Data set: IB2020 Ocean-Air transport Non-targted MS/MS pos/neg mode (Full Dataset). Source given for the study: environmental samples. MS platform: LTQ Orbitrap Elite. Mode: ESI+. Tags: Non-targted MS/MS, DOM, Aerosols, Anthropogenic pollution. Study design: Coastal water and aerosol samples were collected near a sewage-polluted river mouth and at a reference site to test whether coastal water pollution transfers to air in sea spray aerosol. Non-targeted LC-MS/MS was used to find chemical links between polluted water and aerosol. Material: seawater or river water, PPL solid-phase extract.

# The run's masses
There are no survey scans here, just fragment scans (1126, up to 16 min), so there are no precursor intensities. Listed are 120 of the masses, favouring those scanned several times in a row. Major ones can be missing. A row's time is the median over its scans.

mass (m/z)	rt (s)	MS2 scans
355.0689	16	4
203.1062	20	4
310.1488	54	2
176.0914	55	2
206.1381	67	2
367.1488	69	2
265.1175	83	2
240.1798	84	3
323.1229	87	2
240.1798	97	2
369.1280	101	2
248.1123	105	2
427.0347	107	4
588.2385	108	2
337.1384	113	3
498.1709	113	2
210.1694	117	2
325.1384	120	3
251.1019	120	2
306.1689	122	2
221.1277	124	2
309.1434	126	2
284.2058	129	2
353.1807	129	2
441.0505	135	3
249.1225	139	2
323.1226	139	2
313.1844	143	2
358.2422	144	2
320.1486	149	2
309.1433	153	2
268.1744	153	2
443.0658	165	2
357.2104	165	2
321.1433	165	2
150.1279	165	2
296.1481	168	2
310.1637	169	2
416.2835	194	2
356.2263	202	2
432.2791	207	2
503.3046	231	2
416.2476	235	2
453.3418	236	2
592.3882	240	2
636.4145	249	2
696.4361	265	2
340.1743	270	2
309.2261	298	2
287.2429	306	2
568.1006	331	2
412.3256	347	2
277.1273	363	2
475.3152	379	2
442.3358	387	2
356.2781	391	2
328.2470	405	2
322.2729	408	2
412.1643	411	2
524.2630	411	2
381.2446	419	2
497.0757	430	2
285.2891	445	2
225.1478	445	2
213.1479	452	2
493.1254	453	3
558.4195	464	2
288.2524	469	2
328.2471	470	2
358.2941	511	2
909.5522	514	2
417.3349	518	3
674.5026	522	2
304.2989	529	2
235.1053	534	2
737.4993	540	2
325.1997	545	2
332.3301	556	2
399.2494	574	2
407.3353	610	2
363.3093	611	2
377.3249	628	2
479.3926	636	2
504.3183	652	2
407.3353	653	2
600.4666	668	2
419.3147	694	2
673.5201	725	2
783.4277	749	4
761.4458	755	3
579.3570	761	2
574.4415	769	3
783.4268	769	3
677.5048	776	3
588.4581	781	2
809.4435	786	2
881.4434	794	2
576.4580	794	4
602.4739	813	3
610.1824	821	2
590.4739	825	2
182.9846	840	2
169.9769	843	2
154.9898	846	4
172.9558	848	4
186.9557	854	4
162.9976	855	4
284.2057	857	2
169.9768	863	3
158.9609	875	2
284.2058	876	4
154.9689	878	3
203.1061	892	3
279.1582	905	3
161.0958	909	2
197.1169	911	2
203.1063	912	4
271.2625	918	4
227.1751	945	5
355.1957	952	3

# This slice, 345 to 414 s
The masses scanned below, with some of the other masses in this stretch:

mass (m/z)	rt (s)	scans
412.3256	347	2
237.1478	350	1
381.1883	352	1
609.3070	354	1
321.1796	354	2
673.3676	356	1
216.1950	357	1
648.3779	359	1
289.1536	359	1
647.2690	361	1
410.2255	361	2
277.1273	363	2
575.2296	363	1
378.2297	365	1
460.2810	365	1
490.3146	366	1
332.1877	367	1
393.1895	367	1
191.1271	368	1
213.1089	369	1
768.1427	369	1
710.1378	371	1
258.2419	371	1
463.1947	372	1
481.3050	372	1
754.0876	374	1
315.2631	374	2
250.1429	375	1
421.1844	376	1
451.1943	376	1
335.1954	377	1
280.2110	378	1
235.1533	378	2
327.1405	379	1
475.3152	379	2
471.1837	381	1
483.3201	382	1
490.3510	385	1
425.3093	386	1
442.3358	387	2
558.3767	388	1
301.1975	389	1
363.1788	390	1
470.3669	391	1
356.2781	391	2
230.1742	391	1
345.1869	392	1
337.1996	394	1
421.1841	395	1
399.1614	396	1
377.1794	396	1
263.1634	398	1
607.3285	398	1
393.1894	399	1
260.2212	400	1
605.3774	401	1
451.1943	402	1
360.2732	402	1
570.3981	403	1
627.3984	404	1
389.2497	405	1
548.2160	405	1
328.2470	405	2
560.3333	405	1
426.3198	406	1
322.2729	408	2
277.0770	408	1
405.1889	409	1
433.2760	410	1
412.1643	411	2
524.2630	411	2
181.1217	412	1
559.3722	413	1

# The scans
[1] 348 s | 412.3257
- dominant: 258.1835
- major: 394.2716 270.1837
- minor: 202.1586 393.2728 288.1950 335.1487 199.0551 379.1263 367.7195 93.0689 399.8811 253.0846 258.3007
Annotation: Ion formula probably C20H46NO7+. A better scan would help confirm this.

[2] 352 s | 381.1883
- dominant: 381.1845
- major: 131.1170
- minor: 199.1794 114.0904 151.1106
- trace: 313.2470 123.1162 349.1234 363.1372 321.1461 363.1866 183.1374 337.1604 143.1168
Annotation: Ion formula probably C18H30NaO7+. A better scan would help confirm this.

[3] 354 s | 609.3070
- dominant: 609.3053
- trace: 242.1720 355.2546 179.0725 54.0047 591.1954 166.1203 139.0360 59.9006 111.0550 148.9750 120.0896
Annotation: Ion formula probably C26H50NaO14+. Another ion of the same compound would help confirm this.

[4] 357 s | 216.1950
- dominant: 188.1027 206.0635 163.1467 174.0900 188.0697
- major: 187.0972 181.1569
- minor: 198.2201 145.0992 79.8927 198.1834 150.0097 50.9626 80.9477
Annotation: Ion formula C12H26NO2+; adduct and structure open.

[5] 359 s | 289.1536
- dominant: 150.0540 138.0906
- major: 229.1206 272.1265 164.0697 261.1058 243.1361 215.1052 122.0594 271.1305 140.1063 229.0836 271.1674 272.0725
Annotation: Ion formula C16H21N2O3+; adduct and structure open. A better scan would help confirm this. (p = 0.94).
Peak assignments:
  272.1265 C16H18NO3+ (NH3 lost)
  229.1206 C15H17O2+ (CH4N2O lost)
  229.0836 C14H13O3+ (C2H8N2 lost)
  215.1052 C14H15O2+ (C2H6N2O lost)
  164.0697 C9H10NO2+
  150.0540 C8H8NO2+
  140.1063 C8H14NO+
  138.0906 C8H12NO+
  122.0594 C7H8NO+

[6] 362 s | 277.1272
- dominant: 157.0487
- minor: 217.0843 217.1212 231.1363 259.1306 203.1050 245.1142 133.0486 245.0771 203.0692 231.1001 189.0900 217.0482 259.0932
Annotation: [M+H]+ of C12H20O7; probably Triethyl citrate, CCOC(=O)CC(O)(CC(=O)OCC)C(=O)OCC or a near isomer. (p = 0.72).
Peak assignments:
  157.0487 C7H9O4+
  133.0486 C5H9O4+
Chance of each structure for C12H20O7 [M+H]+:
  Triethyl citrate, CCOC(=O)CC(O)(CC(=O)OCC)C(=O)OCC (0.35)
  triethyl 1-hydroxypropane-1,2,3-tricarboxylate, CCOC(=O)CC(C(=O)OCC)C(O)C(=O)OCC (0.03)
  none of these (0.62)

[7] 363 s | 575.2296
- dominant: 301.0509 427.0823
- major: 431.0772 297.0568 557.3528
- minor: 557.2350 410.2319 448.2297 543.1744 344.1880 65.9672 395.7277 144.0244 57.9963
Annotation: Tentatively Triethyl citrate, CCOC(=O)CC(O)(CC(=O)OCC)C(=O)OCC or a related isomer (C12H20O7, [2M+Na]+). Another ion of the same compound would help confirm this. (p = 0.69).
Peak assignments:
  431.0772 C15H20NaO13+
  301.0509 C10H14NaO9+
  297.0568 C11H14NaO8+

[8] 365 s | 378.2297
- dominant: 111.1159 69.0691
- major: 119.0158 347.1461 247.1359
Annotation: Ion formula C18H36NO5S+; adduct and structure open. (p = 0.96). Class: Carboxylic acids and derivatives. A better scan would help confirm this.
Peak assignments:
  119.0158 C4H7O2S+
  111.1159 C8H15+
  69.0691 C5H9+

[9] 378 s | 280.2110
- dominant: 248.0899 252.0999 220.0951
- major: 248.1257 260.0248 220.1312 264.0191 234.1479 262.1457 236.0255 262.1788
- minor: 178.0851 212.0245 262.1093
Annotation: Ion formula probably C13H30NO5+. This spectrum alone may not be enough to confirm it.

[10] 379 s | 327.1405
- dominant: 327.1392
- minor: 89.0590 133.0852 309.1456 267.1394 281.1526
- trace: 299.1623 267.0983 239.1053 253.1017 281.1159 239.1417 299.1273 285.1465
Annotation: Ion formula probably C14H24NaO7+. A better scan would help confirm this.

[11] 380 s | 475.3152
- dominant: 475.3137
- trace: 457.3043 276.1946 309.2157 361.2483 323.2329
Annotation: Ion formula probably C27H43N2O5+. (p = 0.70).
Peak assignments:
  475.3137 precursor
  457.3043 C27H41N2O4+ (H2O lost)
  309.2157 C17H29N2O3+
  276.1946 C17H26NO2+
Chance of each structure for C27H42N2O5 [M+H]+:
  COc1ccc(CCNC(=O)C(C)C2CCC3(C)CCC(NC(C)=O)C(C)C3C2O)cc1OC (0.10)
  COC(C(=O)NC(C(=O)N(C)C(C=C(C)C(=O)O)C(C)C)C(C)(C)C)C(C)(C)c1ccccc1 (0.06)
  none of these (0.84)

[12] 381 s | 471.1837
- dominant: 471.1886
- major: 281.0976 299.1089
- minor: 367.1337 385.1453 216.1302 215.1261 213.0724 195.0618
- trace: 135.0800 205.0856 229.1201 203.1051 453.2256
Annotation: Fragments with one fitting formula: 135.0800 C9H11O+.

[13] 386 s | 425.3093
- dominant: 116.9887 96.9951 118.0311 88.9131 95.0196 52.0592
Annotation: Ion formula probably C21H45O8+. A better scan would help confirm this.

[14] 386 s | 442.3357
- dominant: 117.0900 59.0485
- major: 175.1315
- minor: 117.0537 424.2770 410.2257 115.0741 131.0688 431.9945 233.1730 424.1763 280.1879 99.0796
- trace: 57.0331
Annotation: Likely PPG (7), CC(O)COC(C)COC(C)COC(C)COC(C)COC(C)COC(C)CO (C21H44O8, [M+NH4]+). (p = 0.88). Class: Organooxygen compounds.
Peak assignments:
  233.1730 C12H25O4+
  175.1315 C9H19O3+
  131.0688 C6H11O3+
  117.0900 C6H13O2+
  117.0537 C5H9O3+
  115.0741 C6H11O2+
  99.0796 C6H11O+
  59.0485 C3H7O+
  57.0331 C3H5O+
Chance of each structure for C21H44O8 [M+NH4]+:
  PPG (7), CC(O)COC(C)COC(C)COC(C)COC(C)COC(C)COC(C)CO (0.88)
  none of these (0.12)

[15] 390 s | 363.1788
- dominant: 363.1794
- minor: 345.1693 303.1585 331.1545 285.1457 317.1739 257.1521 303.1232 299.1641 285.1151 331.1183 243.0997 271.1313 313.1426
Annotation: Ion formula C20H27O6+; adduct and structure open.

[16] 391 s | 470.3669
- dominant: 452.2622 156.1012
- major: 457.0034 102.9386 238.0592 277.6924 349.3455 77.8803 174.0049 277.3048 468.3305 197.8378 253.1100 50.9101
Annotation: Ion formula C23H52NO8+; adduct and structure open. A better scan would help confirm this.

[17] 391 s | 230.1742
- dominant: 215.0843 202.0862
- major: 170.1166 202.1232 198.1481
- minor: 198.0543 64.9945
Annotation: Ion formula probably C12H24NO3+. A better scan would help confirm this.

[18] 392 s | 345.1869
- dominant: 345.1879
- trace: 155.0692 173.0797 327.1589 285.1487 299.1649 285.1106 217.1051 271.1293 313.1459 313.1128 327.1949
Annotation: Ion formula C15H30NaO7+; adduct and structure open. Another ion of the same compound would help confirm this.

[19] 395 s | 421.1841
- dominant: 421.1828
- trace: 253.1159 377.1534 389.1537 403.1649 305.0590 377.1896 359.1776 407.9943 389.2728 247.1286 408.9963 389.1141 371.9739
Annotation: Ion formula C22H29O8+; adduct and structure open. A better scan would help confirm this.

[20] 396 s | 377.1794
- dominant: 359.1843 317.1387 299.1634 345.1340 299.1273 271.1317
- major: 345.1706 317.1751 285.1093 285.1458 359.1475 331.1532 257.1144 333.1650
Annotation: Ion formula C17H29O9+; adduct and structure open. Another ion of the same compound would help confirm this.

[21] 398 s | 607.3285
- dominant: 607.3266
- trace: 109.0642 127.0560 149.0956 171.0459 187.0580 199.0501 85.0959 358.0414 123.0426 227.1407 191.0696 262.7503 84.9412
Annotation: C27H52NaO13+; most likely C27H52O13 as [M+Na]+. No structure assigned. A better scan would help confirm this. (p = 0.72).
Peak assignments:
  607.3266 precursor
  227.1407 C16H19O+
  191.0696 C11H11O3+
  187.0580 C8H11O5+
  149.0956 C10H13O+
  123.0426 C7H7O2+
  109.0642 C7H9O+
Chance of each structure for C27H52O13 [M+Na]+:
  C#CCOCCOCCOCCOCCOCCOCCOCCOCCOCCOCCOCCOCCO (0.35)
  none of these (0.65)

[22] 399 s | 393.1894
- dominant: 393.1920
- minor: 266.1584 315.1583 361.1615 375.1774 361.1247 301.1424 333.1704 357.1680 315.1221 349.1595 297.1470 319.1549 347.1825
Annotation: Ion formula C21H29O7+; adduct and structure open. (p = 0.96).
Peak assignments:
  393.1920 precursor
  375.1774 C21H27O6+ (H2O lost)
  361.1615 C20H25O6+ (CH4O lost)
  357.1680 C21H25O5+ (2 H2O lost)
  347.1825 C20H27O5+ (CH2O2 lost)
  301.1424 C18H21O4+ (C3H8O3 lost)
  297.1470 C19H21O3+

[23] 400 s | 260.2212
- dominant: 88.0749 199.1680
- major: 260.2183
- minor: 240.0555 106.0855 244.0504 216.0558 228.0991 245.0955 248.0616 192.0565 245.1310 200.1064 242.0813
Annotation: C14H30NO3+; most likely C14H29NO3 as [M+H]+. No structure assigned. This spectrum alone may not be enough to confirm it. (p = 0.70).
Peak assignments:
  260.2183 precursor
  199.1680 C12H23O2+ (C2H7NO lost)
  106.0855 C4H12NO2+
  88.0749 C4H10NO+

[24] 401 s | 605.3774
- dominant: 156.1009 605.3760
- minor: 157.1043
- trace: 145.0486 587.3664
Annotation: Ion formula probably C33H53N2O8+. (p = 0.56).
Peak assignments:
  605.3760 precursor
  587.3664 C33H51N2O7+ (H2O lost)
  156.1009 C8H14NO2+
  145.0486 C6H9O4+

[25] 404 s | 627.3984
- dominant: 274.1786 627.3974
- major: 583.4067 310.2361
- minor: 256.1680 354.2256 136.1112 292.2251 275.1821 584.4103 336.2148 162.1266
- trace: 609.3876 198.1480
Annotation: C36H55N2O7+; most likely C36H54N2O7 as [M+H]+. No structure assigned. (p = 0.83).
Peak assignments:
  627.3974 precursor
  609.3876 C36H53N2O6+ (H2O lost)
  583.4067 C35H55N2O5+ (CO2 lost)
  354.2256 C19H32NO5+
  336.2148 C19H30NO4+
  310.2361 C18H32NO3+
  292.2251 C18H30NO2+
  274.1786 C17H24NO2+
  256.1680 C17H22NO+
  198.1480 C11H20NO2+
  162.1266 C11H16N+
  136.1112 C9H14N+

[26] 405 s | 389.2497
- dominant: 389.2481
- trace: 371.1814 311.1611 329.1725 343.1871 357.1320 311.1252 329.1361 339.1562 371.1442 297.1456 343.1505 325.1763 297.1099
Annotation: Ion formula C18H38NaO7+; adduct and structure open. Another ion of the same compound would help confirm this.

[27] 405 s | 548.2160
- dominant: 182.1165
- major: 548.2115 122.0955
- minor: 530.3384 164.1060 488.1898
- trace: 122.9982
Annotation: Fragments with one fitting formula: 164.1060 C10H14NO+, 122.0955 C8H12N+.

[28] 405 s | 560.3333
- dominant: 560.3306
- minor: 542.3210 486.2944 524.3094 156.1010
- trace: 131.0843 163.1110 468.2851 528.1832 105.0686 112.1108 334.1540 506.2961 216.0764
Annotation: Precursor loses H2O to 542.3210, 2 H2O to 524.3094. Fragments with one fitting formula: 163.1110 C11H15O+, 156.1010 C8H14NO2+, 131.0843 C10H11+, 112.1108 C7H14N+. Candidate ion formulas, none certain: C33H47NNaO5+ 0.15.

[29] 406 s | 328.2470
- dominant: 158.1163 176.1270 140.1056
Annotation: Ion formula C18H34NO4+; adduct and structure open. (p = 1.00).
Peak assignments:
  176.1270 C8H18NO3+
  158.1163 C8H16NO2+
  140.1056 C8H14NO+

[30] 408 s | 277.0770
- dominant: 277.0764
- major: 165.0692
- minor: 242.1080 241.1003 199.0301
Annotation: [M+H-H2O]+ of C19H15ClO; best candidate, uncertain: (2-Chlorophenyl)diphenylmethanol, OC(c1ccccc1)(c1ccccc1)c1ccccc1Cl. (p = 0.69). Class: Triphenyl compounds.
Peak assignments:
  277.0764 precursor
  242.1080 C19H14+•
  241.1003 C19H13+ (HCl lost)
  199.0301 C13H8Cl+ (C6H6 lost)
  165.0692 C13H9+
Chance of each structure:
  (2-Chlorophenyl)diphenylmethanol, OC(c1ccccc1)(c1ccccc1)c1ccccc1Cl as [M+H-H2O]+ (0.69)
  (4-chlorophenyl)-diphenylmethanol, OC(c1ccccc1)(c1ccccc1)c1ccc(Cl)cc1 as [M+H-H2O]+ (0.07)
  9-(2-chlorophenyl)-9H-fluorene, Clc1ccccc1C1c2ccccc2-c2ccccc21 as [M+H]+ (0.07)
  none of these (0.17)

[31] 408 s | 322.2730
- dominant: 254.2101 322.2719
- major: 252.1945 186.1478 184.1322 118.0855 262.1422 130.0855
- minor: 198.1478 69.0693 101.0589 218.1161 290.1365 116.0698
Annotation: Ion formula C20H36NO2+; adduct and structure open. (p = 1.00).
Peak assignments:
  322.2719 precursor
  254.2101 C15H28NO2+ (C5H8 lost)
  252.1945 C15H26NO2+ (C5H10 lost)
  198.1478 C11H20NO2+
  186.1478 C10H20NO2+
  184.1322 C10H18NO2+
  130.0855 C6H12NO2+
  118.0855 C5H12NO2+
  116.0698 C5H10NO2+
  101.0589 C5H9O2+
  69.0693 C5H9+

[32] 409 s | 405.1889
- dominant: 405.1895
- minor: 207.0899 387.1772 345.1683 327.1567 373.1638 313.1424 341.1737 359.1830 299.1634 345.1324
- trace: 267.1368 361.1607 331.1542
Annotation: C22H29O7+; most likely C22H28O7 as [M+H]+. No structure assigned. (p = 0.87).
Peak assignments:
  405.1895 precursor
  387.1772 C22H27O6+ (H2O lost)
  359.1830 C21H27O5+ (CH2O2 lost)
  345.1683 C20H25O5+ (C2H4O2 lost)
  327.1567 C20H23O4+ (C2H6O3 lost)
  267.1368 C18H19O2+

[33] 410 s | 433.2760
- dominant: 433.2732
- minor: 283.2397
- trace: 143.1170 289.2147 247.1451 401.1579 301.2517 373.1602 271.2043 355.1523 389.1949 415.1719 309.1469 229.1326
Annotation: Ion formula C20H42NaO8+; adduct and structure open. Another ion of the same compound would help confirm this.

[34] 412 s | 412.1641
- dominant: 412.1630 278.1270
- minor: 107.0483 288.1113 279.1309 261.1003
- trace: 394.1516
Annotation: [M+H]+ of Coelenteramide (C25H21N3O3); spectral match. O=C(Cc1ccc(O)cc1)Nc1ncc(-c2ccc(O)cc2)nc1Cc1ccccc1. Class: Benzenoids > Benzene and substituted derivatives.
Peak assignments:
  412.1630 precursor
  394.1516 C25H20N3O2+ (H2O lost)
  288.1113 C18H14N3O+
  278.1270 C17H16N3O+ (*Nc1ncc(-c2ccc(O)cc2)nc1Cc1ccccc1)
  261.1003 C17H13N2O+ (*c1ncc(-c2ccc(O)cc2)nc1Cc1ccccc1)
  107.0483 C7H7O+ hydroxybenzyl

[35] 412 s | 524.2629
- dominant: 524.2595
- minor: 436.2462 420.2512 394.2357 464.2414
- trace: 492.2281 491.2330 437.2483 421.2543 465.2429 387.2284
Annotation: Ion formula probably C30H38NO7+. (p = 0.69).
Peak assignments:
  524.2595 precursor
  464.2414 C28H34NO5+ (C2H4O2 lost)
  436.2462 C27H34NO4+ (C3H4O3 lost)
  420.2512 C27H34NO3+
  394.2357 C25H32NO3+
  387.2284 C27H31O2+

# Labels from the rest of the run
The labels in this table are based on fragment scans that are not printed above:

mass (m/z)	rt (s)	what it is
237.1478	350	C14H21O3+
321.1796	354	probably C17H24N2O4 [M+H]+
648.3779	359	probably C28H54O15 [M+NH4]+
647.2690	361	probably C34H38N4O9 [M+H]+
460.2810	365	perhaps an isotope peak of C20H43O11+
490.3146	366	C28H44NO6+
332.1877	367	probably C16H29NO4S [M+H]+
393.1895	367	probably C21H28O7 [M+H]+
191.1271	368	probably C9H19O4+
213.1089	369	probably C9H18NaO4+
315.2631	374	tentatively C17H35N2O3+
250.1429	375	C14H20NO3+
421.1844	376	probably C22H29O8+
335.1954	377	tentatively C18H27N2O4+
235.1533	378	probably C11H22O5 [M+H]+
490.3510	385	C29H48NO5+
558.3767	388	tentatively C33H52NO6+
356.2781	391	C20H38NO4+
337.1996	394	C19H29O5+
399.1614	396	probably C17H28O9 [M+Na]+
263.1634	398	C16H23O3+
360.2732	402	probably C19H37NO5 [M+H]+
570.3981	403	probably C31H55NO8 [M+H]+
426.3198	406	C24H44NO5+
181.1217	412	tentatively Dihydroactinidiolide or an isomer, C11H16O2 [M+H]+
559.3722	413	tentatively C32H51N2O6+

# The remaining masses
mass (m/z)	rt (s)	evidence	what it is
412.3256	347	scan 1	tentatively C20H46NO7+
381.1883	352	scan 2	tentatively C18H30NaO7+
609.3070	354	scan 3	tentatively C26H50NaO14+
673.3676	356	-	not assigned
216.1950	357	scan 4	probably C12H26NO2+
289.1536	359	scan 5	probably C16H21N2O3+
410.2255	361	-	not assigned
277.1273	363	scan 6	likely Triethyl citrate or an isomer, C12H20O7 [M+H]+, usually a lab contaminant
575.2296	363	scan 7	tentatively Triethyl citrate or an isomer, C12H20O7 [2M+Na]+, usually a lab contaminant
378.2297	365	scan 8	probably C18H36NO5S+
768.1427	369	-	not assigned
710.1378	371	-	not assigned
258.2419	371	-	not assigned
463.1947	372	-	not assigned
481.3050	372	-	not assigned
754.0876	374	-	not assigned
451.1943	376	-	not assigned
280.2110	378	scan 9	tentatively C13H30NO5+
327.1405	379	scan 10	tentatively C14H24NaO7+
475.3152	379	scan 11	tentatively C27H43N2O5+
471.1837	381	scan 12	not assigned
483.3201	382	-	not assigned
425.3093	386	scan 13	tentatively C21H45O8+
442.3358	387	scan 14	likely PPG (7), C21H44O8 [M+NH4]+, usually a lab contaminant
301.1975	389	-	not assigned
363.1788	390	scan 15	probably C20H27O6+
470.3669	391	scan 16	probably C23H52NO8+
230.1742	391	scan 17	tentatively C12H24NO3+
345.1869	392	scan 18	probably C15H30NaO7+
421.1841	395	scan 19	probably C22H29O8+
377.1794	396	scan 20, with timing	probably [M+H]+ of the molecule that gives 399.1614 (C17H28O9)
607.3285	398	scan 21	probably C27H52O13 [M+Na]+
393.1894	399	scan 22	C21H29O7+
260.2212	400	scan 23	probably C14H29NO3 [M+H]+
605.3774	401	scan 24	tentatively C33H53N2O8+
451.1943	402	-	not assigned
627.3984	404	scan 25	probably C36H54N2O7 [M+H]+
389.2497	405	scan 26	probably C18H38NaO7+
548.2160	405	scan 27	not assigned
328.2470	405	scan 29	C18H34NO4+
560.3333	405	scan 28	not assigned
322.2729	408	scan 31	C20H36NO2+
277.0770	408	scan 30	tentatively (2-Chlorophenyl)diphenylmethanol, C19H15ClO [M+H-H2O]+
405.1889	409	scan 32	probably C22H28O7 [M+H]+
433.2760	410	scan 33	probably C20H42NaO8+
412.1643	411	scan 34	putatively Coelenteramide, C25H21N3O3 [M+H]+
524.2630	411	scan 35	tentatively C30H38NO7+

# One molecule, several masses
- At 396 s, 2 masses probably come from one molecule, C17H28O9: 399.1614 [M+Na]+ and 377.1794 [M+H]+.